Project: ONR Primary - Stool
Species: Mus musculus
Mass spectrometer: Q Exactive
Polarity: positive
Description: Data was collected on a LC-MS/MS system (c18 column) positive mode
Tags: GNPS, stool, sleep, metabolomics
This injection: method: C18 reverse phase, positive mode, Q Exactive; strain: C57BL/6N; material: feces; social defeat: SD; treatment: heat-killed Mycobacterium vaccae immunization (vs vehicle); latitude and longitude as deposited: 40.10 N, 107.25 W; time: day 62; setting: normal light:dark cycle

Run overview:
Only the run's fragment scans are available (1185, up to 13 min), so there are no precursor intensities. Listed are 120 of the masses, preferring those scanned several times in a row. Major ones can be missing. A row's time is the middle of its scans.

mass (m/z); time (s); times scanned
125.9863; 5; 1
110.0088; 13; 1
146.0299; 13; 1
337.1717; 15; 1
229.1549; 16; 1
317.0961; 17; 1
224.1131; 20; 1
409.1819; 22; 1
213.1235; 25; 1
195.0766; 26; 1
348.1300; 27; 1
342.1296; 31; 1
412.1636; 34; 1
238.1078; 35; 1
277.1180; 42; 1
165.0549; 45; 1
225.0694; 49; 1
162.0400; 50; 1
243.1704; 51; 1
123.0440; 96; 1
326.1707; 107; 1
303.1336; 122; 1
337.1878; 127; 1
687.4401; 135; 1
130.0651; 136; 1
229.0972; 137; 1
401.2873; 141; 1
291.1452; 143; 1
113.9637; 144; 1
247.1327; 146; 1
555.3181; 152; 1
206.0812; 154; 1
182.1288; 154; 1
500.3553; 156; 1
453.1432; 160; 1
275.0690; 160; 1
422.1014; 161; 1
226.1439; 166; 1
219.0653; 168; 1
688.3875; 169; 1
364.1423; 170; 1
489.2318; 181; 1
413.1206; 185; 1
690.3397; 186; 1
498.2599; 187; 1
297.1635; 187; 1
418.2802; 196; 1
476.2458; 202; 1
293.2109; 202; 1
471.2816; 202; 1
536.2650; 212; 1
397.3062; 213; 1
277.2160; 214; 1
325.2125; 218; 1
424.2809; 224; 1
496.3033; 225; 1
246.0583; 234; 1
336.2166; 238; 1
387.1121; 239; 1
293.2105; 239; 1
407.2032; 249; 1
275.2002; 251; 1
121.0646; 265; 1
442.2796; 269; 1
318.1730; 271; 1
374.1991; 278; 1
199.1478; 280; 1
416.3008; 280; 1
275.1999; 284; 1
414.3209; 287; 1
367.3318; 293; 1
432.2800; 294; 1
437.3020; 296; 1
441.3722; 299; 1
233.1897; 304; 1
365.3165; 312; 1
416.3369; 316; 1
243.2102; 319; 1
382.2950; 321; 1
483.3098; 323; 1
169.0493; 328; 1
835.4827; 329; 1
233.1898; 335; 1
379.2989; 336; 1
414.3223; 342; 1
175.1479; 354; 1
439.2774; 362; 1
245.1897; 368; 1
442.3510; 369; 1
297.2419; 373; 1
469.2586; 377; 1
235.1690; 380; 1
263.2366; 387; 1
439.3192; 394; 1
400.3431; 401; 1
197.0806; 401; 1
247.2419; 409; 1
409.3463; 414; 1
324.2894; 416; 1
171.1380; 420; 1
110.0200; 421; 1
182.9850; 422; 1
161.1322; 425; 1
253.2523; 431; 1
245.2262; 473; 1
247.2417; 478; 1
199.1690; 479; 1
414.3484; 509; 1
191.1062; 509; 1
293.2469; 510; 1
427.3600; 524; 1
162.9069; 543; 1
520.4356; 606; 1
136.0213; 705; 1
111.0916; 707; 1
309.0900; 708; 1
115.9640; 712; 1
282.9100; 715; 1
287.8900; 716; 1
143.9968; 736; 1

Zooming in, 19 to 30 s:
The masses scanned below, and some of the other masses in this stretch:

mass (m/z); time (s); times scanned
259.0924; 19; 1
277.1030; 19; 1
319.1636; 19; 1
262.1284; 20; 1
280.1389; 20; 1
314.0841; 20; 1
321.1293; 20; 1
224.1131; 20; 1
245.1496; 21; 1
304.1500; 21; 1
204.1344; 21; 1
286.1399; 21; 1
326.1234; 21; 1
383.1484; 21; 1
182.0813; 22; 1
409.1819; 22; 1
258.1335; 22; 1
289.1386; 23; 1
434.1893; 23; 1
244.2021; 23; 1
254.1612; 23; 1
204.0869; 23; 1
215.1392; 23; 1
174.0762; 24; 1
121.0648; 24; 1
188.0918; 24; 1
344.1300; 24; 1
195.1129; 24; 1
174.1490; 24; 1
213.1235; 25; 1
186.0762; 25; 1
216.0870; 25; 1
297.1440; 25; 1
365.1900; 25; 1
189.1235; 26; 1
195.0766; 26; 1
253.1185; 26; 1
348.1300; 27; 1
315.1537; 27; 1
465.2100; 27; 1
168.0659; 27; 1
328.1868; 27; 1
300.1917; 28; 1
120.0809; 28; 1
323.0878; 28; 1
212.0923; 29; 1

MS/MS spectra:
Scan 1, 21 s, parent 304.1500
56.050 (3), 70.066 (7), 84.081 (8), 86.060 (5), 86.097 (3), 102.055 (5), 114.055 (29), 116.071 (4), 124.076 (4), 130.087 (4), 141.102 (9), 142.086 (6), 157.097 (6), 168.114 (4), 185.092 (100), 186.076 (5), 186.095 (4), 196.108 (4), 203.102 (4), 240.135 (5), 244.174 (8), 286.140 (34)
[M+H]+ of C12H21N3O6, probably Nicotianamine, NC(CCNC(CCN1CCC1C(=O)O)C(=O)O)C(=O)O. (p = 0.74). Likely class: Carboxylic acids and derivatives.
Peak assignments: 70.066 C4H8N+ | 84.081 C5H10N+ | 86.060 C4H8NO+ | 102.055 C4H8NO2+ | 114.055 C5H8NO2+ (piece *CN1CCC1C(=O)O) | 141.102 C7H13N2O+ | 142.086 C7H12NO2+ | 157.097 C7H13N2O2+ | 185.092 C8H13N2O3+ | 186.076 C8H12NO4+ (piece *C(CCN1CCC1C(=O)O)C(=O)O) | 196.108 C9H14N3O2+ | 240.135 C11H18N3O3+ | 286.140 C12H20N3O5+
Ranked candidates for C12H21N3O6 [M+H]+: 74% Nicotianamine, NC(CCNC(CCN1CCC1C(=O)O)C(=O)O)C(=O)O | 26% something else

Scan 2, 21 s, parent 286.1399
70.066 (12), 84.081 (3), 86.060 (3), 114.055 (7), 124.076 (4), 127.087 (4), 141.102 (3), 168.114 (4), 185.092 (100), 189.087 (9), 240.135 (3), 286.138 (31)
Appears at about the same time as scan 1, and together they fit one molecule, C12H21N3O6, as [M+H]+ there and [M+H-H2O]+ here. So this ion is probably C12H20N3O5+.
Peak assignments: 70.066 C4H8N+ | 114.055 C5H8NO2+ | 124.076 C7H10NO+ | 127.087 C6H11N2O+ | 168.114 C8H14N3O+ | 185.092 C8H13N2O3+ | 189.087 C7H13N2O4+ | 286.138 precursor

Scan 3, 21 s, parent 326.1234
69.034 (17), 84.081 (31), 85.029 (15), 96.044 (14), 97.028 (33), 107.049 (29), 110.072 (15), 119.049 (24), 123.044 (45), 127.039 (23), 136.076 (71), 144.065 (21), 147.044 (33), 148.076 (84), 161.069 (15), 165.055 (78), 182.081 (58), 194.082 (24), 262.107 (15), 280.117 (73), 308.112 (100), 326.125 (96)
The ion is C15H20NO7+. (p = 1.00). Likely class: Carboxylic acids and derivatives.
Peak assignments: 69.034 C4H5O+ | 84.081 C5H10N+ | 85.029 C4H5O2+ | 96.044 C5H6NO+ | 97.028 C5H5O2+ | 107.049 C7H7O+ | 119.049 C8H7O+ | 123.044 C7H7O2+ | 127.039 C6H7O3+ | 136.076 C8H10NO+ | 144.065 C6H10NO3+ | 147.044 C9H7O2+ | 148.076 C9H10NO+ | 165.055 C9H9O3+ | 182.081 C9H12NO3+ | 194.082 C10H12NO3+ | 262.107 C14H16NO4+ | 280.117 C14H18NO5+ | 326.125 precursor

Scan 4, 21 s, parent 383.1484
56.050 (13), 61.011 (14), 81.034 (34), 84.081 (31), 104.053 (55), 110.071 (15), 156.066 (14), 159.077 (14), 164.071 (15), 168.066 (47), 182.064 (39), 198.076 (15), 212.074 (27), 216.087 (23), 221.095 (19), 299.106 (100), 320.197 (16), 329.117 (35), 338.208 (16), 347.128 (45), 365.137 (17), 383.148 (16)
C14H27N2O8S+; most likely C14H26N2O8S as [M+H]+. No structure assigned. (p = 0.93). Likely class: Carboxylic acids and derivatives.
Peak assignments: 56.050 C3H6N+ | 61.011 C2H5S+ | 81.034 C5H5O+ | 84.081 C5H10N+ | 104.053 C4H10NS+ | 156.066 C7H10NO3+ | 159.077 C6H11N2O3+ | 164.071 C9H10NO2+ | 168.066 C8H10NO3+ | 182.064 C9H12NOS+ | 198.076 C9H12NO4+ | 216.087 C9H14NO5+ | 221.095 C8H17N2O3S+ | 299.106 C13H19N2O4S+ | 329.117 C14H21N2O5S+ | 347.128 C14H23N2O6S+ | 365.137 C14H25N2O7S+ | 383.148 precursor
Ranked candidates for C14H26N2O8S [M+H]+: 9% CSCCC(NCC(=O)C(O)C(O)C(O)CO)C(=O)NC(C)C(=O)O (in silico) | 3% CSCCC(NC(=O)C(C)NCC(=O)C(O)C(O)C(O)CO)C(=O)O (in silico) | 88% something else

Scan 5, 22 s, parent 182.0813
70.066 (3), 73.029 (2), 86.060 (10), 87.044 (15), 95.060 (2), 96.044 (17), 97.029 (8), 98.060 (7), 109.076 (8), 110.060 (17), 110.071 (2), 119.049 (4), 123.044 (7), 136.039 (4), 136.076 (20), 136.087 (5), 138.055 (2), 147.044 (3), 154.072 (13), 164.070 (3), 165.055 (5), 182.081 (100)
The ion is C9H12NO3+. (p = 1.00).
Peak assignments: 70.066 C4H8N+ | 73.029 C3H5O2+ | 86.060 C4H8NO+ | 87.044 C4H7O2+ | 96.044 C5H6NO+ | 97.029 C5H5O2+ | 98.060 C5H8NO+ | 110.060 C6H8NO+ | 119.049 C8H7O+ | 123.044 C7H7O2+ | 136.039 C7H6NO2+ | 136.076 C8H10NO+ | 138.055 C7H8NO2+ | 147.044 C9H7O2+ | 164.070 C9H10NO2+ | 165.055 C9H9O3+ | 182.081 precursor

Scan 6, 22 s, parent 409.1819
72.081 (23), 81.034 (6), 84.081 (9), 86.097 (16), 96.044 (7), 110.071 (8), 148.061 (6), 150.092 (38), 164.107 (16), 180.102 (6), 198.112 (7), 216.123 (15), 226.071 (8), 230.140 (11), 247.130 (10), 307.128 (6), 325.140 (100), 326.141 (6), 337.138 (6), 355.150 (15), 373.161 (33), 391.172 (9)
C16H29N2O10+; most likely C16H28N2O10 as [M+H]+. No structure assigned. (p = 0.95). Likely class: Carboxylic acids and derivatives.
Peak assignments: 72.081 C4H10N+ | 81.034 C5H5O+ | 84.081 C5H10N+ | 86.097 C5H12N+ | 96.044 C5H6NO+ | 148.061 C5H10NO4+ | 150.092 C9H12NO+ | 164.107 C10H14NO+ | 180.102 C10H14NO2+ | 198.112 C10H16NO3+ | 216.123 C10H18NO4+ | 247.130 C10H19N2O5+ | 307.128 C15H19N2O5+ | 325.140 C15H21N2O6+ | 337.138 C16H21N2O6+ | 355.150 C16H23N2O7+ | 373.161 C16H25N2O8+ | 391.172 C16H27N2O9+
Ranked candidates for C16H28N2O10 [M+H]+: 11% N-(1-deoxyfructos-1-yl)-valyl-glutamate, CC(C)C(NCC1(O)OCC(O)C(O)C1O)C(=O)NC(CCC(=O)O)C(=O)O | 3% N-(1-deoxyfructos-1-yl)-isoleucyl-aspartate, CCC(C)C(NCC1(O)OCC(O)C(O)C1O)C(=O)NC(CC(=O)O)C(=O)O | 3% CC(C)C(NCC(=O)C(O)C(O)C(O)CO)C(=O)NC(CCC(=O)O)C(=O)O (in silico) | 83% something else

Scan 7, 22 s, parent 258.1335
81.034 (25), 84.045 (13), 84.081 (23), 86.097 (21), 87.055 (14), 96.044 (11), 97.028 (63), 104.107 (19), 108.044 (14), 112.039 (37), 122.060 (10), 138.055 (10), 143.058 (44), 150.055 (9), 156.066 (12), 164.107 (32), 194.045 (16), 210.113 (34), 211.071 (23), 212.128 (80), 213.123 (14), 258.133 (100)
The ion is C12H20NO5+. (p = 0.99). Likely class: Carboxylic acids and derivatives.
Peak assignments: 81.034 C5H5O+ | 84.045 C4H6NO+ | 84.081 C5H10N+ | 86.097 C5H12N+ | 96.044 C5H6NO+ | 97.028 C5H5O2+ | 104.107 C5H14NO+ | 108.044 C6H6NO+ | 112.039 C5H6NO2+ | 122.060 C7H8NO+ | 138.055 C7H8NO2+ | 156.066 C7H10NO3+ | 164.107 C10H14NO+ | 210.113 C11H16NO3+ | 212.128 C11H18NO3+ | 258.133 precursor

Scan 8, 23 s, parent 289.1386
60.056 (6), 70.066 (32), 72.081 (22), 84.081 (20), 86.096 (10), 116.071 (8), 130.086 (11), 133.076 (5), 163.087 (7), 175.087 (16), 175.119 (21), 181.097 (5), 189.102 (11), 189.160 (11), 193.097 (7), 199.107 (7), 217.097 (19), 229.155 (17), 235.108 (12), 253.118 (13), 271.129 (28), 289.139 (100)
C12H21N2O6+; most likely C12H20N2O6 as [M+H]+. No structure assigned. (p = 0.73). Likely class: Diazines.
Peak assignments: 70.066 C4H8N+ | 72.081 C4H10N+ | 84.081 C5H10N+ | 86.096 C5H12N+ | 116.071 C5H10NO2+ | 130.086 C6H12NO2+ | 133.076 C8H9N2+ | 163.087 C9H11N2O+ | 175.087 C10H11N2O+ | 181.097 C9H13N2O2+ | 189.102 C11H13N2O+ | 189.160 C9H21N2O2+ | 193.097 C10H13N2O2+ | 199.107 C9H15N2O3+ | 217.097 C12H13N2O2+ | 235.108 C12H15N2O3+ | 253.118 C12H17N2O4+ | 271.129 C12H19N2O5+ | 289.139 precursor
Ranked candidates for C12H20N2O6 [M+H]+: 10% 4-[6-(2,3,4-trihydroxybutyl)pyrazin-2-yl]butane-1,2,3-triol, OCC(O)C(O)Cc1cncc(CC(O)C(O)CO)n1 | 5% 4-[5-(2,3,4-trihydroxybutyl)pyrazin-2-yl]butane-1,2,3-triol, OCC(O)C(O)Cc1cnc(CC(O)C(O)CO)cn1 (in silico) | 5% 1-[5-(3,4-dihydroxybutyl)pyrazin-2-yl]butane-1,2,3,4-tetrol, OCC(O)CCc1cnc(C(O)C(O)C(O)CO)cn1 | 4% OCC(O)CC(O)c1cnc(CC(O)C(O)CO)cn1 | 76% something else

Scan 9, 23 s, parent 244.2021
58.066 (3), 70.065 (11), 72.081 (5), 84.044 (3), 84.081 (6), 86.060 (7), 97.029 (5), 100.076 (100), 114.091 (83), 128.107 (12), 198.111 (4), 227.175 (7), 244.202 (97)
The ion is C12H26N3O2+. (p = 1.00). Likely class: Carboxylic acids and derivatives.
Peak assignments: 70.065 C4H8N+ | 72.081 C4H10N+ | 84.081 C5H10N+ | 86.060 C4H8NO+ | 97.029 C5H5O2+ | 100.076 C5H10NO+ | 114.091 C6H12NO+ | 128.107 C7H14NO+ | 227.175 C12H23N2O2+ | 244.202 precursor

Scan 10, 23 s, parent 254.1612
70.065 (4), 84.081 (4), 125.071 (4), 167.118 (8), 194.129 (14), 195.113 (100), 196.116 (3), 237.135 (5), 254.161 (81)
The ion is C11H20N5O2+. (p = 1.00). Likely class: Carboxylic acids and derivatives.
Peak assignments: 167.118 C9H15N2O+ | 194.129 C10H16N3O+ | 195.113 C10H15N2O2+ | 237.135 C11H17N4O2+ | 254.161 precursor

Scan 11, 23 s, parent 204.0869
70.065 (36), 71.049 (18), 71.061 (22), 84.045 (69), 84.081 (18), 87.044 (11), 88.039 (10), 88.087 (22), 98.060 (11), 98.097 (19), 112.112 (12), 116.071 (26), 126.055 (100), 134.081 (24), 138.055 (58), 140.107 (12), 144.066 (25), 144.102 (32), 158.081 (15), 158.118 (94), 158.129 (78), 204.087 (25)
The ion is C8H14NO5+. (p = 1.00).
Peak assignments: 70.065 C4H8N+ | 71.049 C4H7O+ | 84.045 C4H6NO+ | 84.081 C5H10N+ | 87.044 C4H7O2+ | 88.039 C3H6NO2+ | 98.060 C5H8NO+ | 98.097 C6H12N+ | 116.071 C5H10NO2+ | 126.055 C6H8NO2+ | 134.081 C5H12NO3+ | 138.055 C7H8NO2+ | 144.066 C6H10NO3+ | 158.081 C7H12NO3+ | 204.087 precursor

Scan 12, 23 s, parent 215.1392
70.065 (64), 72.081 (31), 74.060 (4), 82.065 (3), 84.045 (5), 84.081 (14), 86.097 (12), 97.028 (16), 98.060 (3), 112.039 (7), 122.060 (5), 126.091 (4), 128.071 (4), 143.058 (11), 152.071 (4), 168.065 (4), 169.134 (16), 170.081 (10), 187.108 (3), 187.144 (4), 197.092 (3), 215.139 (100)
C10H19N2O3+; most likely C10H18N2O3 as [M+H]+. No structure assigned. (p = 0.91). Likely class: Carboxylic acids and derivatives.
Peak assignments: 70.065 C4H8N+ | 72.081 C4H10N+ | 74.060 C3H8NO+ | 82.065 C5H8N+ | 84.045 C4H6NO+ | 84.081 C5H10N+ | 86.097 C5H12N+ | 97.028 C5H5O2+ | 98.060 C5H8NO+ | 112.039 C5H6NO2+ | 122.060 C7H8NO+ | 126.091 C7H12NO+ | 128.071 C6H10NO2+ | 152.071 C8H10NO2+ | 169.134 C9H17N2O+ | 170.081 C8H12NO3+ | 187.108 C8H15N2O3+ | 187.144 C9H19N2O2+ | 215.139 precursor
Ranked candidates for C10H18N2O3 [M+H]+: 31% H-Pro-Val-OH, CC(C)C(NC(=O)C1CCCN1)C(=O)O | 69% something else

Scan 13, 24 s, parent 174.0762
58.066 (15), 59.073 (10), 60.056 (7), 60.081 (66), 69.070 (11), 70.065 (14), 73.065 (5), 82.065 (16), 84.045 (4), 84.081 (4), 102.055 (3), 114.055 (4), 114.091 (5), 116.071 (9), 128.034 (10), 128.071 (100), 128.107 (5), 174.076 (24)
C7H12NO4+; most likely C7H11NO4 as [M+H]+. No structure assigned. (p = 0.77).
Peak assignments: 58.066 C3H8N+ | 60.081 C3H10N+ | 69.070 C5H9+ | 70.065 C4H8N+ | 73.065 C4H9O+ | 82.065 C5H8N+ | 84.045 C4H6NO+ | 114.055 C5H8NO2+ | 116.071 C5H10NO2+ | 128.034 C5H6NO3+ | 128.071 C6H10NO2+ | 174.076 precursor

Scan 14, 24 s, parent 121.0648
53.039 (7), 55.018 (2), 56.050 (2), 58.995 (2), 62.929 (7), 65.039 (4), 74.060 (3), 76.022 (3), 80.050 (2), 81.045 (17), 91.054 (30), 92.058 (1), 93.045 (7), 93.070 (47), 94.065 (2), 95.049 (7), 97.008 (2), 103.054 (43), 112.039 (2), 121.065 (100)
The ion is C8H9O+. (p = 1.00).
Peak assignments: 53.039 C4H5+ | 65.039 C5H5+ | 91.054 C7H7+ | 93.070 C7H9+ | 95.049 C6H7O+ | 103.054 C8H7+ | 121.065 precursor

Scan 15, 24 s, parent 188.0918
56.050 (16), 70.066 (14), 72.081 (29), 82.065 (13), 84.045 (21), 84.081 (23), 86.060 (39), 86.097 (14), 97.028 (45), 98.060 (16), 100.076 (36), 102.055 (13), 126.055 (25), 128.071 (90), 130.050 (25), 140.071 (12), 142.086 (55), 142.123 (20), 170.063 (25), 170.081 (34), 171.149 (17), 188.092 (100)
The ion is C8H14NO4+. Possibly formed in the source. (p = 0.99).
Peak assignments: 56.050 C3H6N+ | 70.066 C4H8N+ | 72.081 C4H10N+ | 82.065 C5H8N+ | 84.045 C4H6NO+ | 84.081 C5H10N+ | 86.060 C4H8NO+ | 86.097 C5H12N+ | 97.028 C5H5O2+ | 98.060 C5H8NO+ | 100.076 C5H10NO+ | 102.055 C4H8NO2+ | 126.055 C6H8NO2+ | 128.071 C6H10NO2+ | 130.050 C5H8NO3+ | 140.071 C7H10NO2+ | 142.086 C7H12NO2+ | 170.081 C8H12NO3+ | 188.092 precursor

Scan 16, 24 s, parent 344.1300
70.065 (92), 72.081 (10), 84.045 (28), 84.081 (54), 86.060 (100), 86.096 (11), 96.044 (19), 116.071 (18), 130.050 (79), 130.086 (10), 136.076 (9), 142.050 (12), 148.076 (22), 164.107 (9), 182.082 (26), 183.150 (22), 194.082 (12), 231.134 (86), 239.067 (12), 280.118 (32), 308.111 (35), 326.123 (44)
Small ions: 164.107 C10H14NO+, 142.050 C6H8NO3+, 136.076 C8H10NO+, 130.086 C6H12NO2+, 130.050 C5H8NO3+, 116.071 C5H10NO2+, 96.044 C5H6NO+, 86.096 C5H12N+, 86.060 C4H8NO+, 84.081 C5H10N+, 84.045 C4H6NO+, 72.081 C4H10N+, 70.065 C4H8N+. Formula: undetermined. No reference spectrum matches.

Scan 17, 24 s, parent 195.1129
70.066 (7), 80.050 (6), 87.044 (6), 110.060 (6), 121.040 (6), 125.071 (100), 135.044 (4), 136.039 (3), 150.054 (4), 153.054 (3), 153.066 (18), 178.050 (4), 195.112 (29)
The ion is C10H15N2O2+. (p = 1.00).
Peak assignments: 70.066 C4H8N+ | 80.050 C5H6N+ | 87.044 C4H7O2+ | 110.060 C6H8NO+ | 121.040 C6H5N2O+ | 125.071 C6H9N2O+ | 150.054 C8H8NO2+ | 153.066 C7H9N2O2+ | 195.112 precursor

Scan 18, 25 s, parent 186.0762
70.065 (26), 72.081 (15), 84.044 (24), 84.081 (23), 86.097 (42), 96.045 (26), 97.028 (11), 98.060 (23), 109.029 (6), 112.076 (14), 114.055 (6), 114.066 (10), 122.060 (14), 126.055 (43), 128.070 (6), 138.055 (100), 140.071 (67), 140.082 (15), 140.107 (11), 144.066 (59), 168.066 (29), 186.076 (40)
The ion is C8H12NO4+. (p = 1.00).
Peak assignments: 70.065 C4H8N+ | 72.081 C4H10N+ | 84.044 C4H6NO+ | 84.081 C5H10N+ | 86.097 C5H12N+ | 96.045 C5H6NO+ | 97.028 C5H5O2+ | 98.060 C5H8NO+ | 109.029 C6H5O2+ | 112.076 C6H10NO+ | 114.055 C5H8NO2+ | 122.060 C7H8NO+ | 126.055 C6H8NO2+ | 128.070 C6H10NO2+ | 138.055 C7H8NO2+ | 140.071 C7H10NO2+ | 144.066 C6H10NO3+ | 168.066 C8H10NO3+ | 186.076 precursor

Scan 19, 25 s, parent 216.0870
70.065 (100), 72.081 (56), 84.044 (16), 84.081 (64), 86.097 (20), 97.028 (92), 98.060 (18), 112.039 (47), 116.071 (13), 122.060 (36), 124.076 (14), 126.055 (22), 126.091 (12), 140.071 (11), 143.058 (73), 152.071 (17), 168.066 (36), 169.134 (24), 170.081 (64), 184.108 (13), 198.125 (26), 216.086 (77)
The ion is C9H14NO5+. (p = 0.98).
Peak assignments: 70.065 C4H8N+ | 72.081 C4H10N+ | 84.044 C4H6NO+ | 84.081 C5H10N+ | 86.097 C5H12N+ | 97.028 C5H5O2+ | 98.060 C5H8NO+ | 112.039 C5H6NO2+ | 116.071 C5H10NO2+ | 122.060 C7H8NO+ | 124.076 C7H10NO+ | 126.055 C6H8NO2+ | 126.091 C7H12NO+ | 140.071 C7H10NO2+ | 152.071 C8H10NO2+ | 168.066 C8H10NO3+ | 170.081 C8H12NO3+ | 216.086 precursor

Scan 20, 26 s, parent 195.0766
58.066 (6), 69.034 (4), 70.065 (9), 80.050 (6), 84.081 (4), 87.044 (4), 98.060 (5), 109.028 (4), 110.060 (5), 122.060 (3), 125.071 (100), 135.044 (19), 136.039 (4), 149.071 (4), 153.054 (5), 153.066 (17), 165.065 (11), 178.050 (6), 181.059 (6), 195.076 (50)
The ion is C9H11N2O3+. (p = 0.91).
Peak assignments: 58.066 C3H8N+ | 70.065 C4H8N+ | 80.050 C5H6N+ | 87.044 C4H7O2+ | 98.060 C5H8NO+ | 109.028 C6H5O2+ | 110.060 C6H8NO+ | 125.071 C6H9N2O+ | 135.044 C8H7O2+ | 153.054 C8H9O3+ | 153.066 C7H9N2O2+ | 165.065 C8H9N2O2+ | 178.050 C9H8NO3+ | 195.076 precursor

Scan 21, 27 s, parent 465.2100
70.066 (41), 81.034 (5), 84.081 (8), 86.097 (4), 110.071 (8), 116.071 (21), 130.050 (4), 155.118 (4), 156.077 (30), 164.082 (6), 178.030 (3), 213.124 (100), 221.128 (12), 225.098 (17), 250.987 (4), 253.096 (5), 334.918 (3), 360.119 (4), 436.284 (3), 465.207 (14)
C20H29N6O7+; most likely C20H28N6O7 as [M+H]+. No structure assigned. (p = 0.97).
Peak assignments: 70.066 C4H8N+ | 81.034 C5H5O+ | 84.081 C5H10N+ | 110.071 C5H8N3+ | 116.071 C5H10NO2+ | 156.077 C6H10N3O2+ | 164.082 C8H10N3O+ | 213.124 C10H17N2O3+ | 221.128 C12H17N2O2+ | 225.098 C9H13N4O3+ | 465.207 precursor
Ranked candidates for C20H28N6O7 [M+H]+: 22% NC(CC(=O)O)C(=O)NC(Cc1cnc[nH]1)C(=O)N1CCCC1C(=O)N1CCCC1C(=O)O (in silico) | 78% something else

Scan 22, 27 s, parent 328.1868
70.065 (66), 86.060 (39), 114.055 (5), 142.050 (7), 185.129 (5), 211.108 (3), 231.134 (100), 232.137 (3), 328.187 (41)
C15H26N3O5+; most likely C15H25N3O5 as [M+H]+. No structure assigned. (p = 1.00). Likely class: Carboxylic acids and derivatives.
Peak assignments: 70.065 C4H8N+ | 86.060 C4H8NO+ | 114.055 C5H8NO2+ | 142.050 C6H8NO3+ | 185.129 C9H17N2O2+ | 231.134 C10H19N2O4+ | 328.187 precursor
Ranked candidates for C15H25N3O5 [M+H]+: 20% CC(C)C(NC(=O)C1CC(O)CN1C(=O)C1CCCN1)C(=O)O (in silico) | 80% something else

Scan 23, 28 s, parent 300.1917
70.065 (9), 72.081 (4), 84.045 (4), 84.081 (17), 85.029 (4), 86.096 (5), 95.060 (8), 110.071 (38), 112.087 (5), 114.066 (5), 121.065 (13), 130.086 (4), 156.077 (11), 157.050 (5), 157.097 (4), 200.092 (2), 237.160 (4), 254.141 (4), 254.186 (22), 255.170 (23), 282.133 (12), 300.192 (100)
Best ion formula, uncertain: C14H26N3O4+. (p = 0.74).
Peak assignments: 70.065 C4H8N+ | 72.081 C4H10N+ | 84.045 C4H6NO+ | 84.081 C5H10N+ | 85.029 C4H5O2+ | 86.096 C5H12N+ | 95.060 C5H7N2+ | 110.071 C5H8N3+ | 112.087 C5H10N3+ | 114.066 C4H8N3O+ | 121.065 C8H9O+ | 130.086 C6H12NO2+ | 156.077 C6H10N3O2+ | 157.050 C7H9O4+ | 157.097 C7H13N2O2+ | 200.092 C9H14NO4+ | 237.160 C13H21N2O2+ | 254.186 C13H24N3O2+ | 255.170 C13H23N2O3+ | 300.192 precursor

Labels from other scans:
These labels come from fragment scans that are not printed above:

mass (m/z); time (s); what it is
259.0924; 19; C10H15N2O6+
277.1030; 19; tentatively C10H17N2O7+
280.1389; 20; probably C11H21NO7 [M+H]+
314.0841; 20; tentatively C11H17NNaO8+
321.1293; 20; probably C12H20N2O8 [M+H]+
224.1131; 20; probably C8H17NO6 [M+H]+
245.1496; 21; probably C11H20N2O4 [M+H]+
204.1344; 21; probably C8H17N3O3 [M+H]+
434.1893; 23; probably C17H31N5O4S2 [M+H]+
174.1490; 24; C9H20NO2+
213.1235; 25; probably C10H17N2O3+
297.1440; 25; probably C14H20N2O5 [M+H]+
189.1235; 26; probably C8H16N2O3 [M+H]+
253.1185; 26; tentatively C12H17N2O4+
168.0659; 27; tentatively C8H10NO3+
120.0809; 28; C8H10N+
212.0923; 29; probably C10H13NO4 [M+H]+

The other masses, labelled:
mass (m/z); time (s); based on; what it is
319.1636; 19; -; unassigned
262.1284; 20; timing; probably [M+H-H2O]+ of the molecule that gives 280.1389 (C11H21NO7)
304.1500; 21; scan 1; likely Nicotianamine, C12H21N3O6 [M+H]+
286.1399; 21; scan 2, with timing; probably [M+H-H2O]+ of the molecule that gives 304.1500 (likely Nicotianamine)
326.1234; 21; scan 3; C15H20NO7+
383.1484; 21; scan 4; probably C14H26N2O8S [M+H]+
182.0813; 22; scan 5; C9H12NO3+
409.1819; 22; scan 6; probably C16H28N2O10 [M+H]+
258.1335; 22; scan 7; C12H20NO5+
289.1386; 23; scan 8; probably C12H20N2O6 [M+H]+
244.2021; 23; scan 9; C12H26N3O2+
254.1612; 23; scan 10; C11H20N5O2+
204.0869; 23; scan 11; C8H14NO5+
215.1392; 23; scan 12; probably C10H18N2O3 [M+H]+
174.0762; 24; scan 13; probably C7H11NO4 [M+H]+
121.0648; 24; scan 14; C8H9O+
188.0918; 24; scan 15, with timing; probably [M+H-2H2O]+ of the molecule that gives 224.1131 (C8H17NO6)
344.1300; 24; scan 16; unassigned
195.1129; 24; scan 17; C10H15N2O2+
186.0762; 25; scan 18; C8H12NO4+
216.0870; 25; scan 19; C9H14NO5+
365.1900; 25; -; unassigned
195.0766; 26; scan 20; C9H11N2O3+
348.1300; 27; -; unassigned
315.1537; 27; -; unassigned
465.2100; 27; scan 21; probably C20H28N6O7 [M+H]+
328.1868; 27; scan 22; probably C15H25N3O5 [M+H]+
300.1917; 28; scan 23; tentatively C14H26N3O4+
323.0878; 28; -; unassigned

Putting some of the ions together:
- At 20 s, 2 masses probably come from one molecule, C11H21NO7: 280.1389 [M+H]+ and 262.1284 [M+H-H2O]+.
- At 20 s, 2 masses probably come from one molecule, C8H17NO6: 224.1131 [M+H]+ and 188.0918 [M+H-2H2O]+.
- At 21 s, 2 masses probably come from one molecule, likely Nicotianamine (C12H21N3O6): 304.1500 [M+H]+ and 286.1399 [M+H-H2O]+.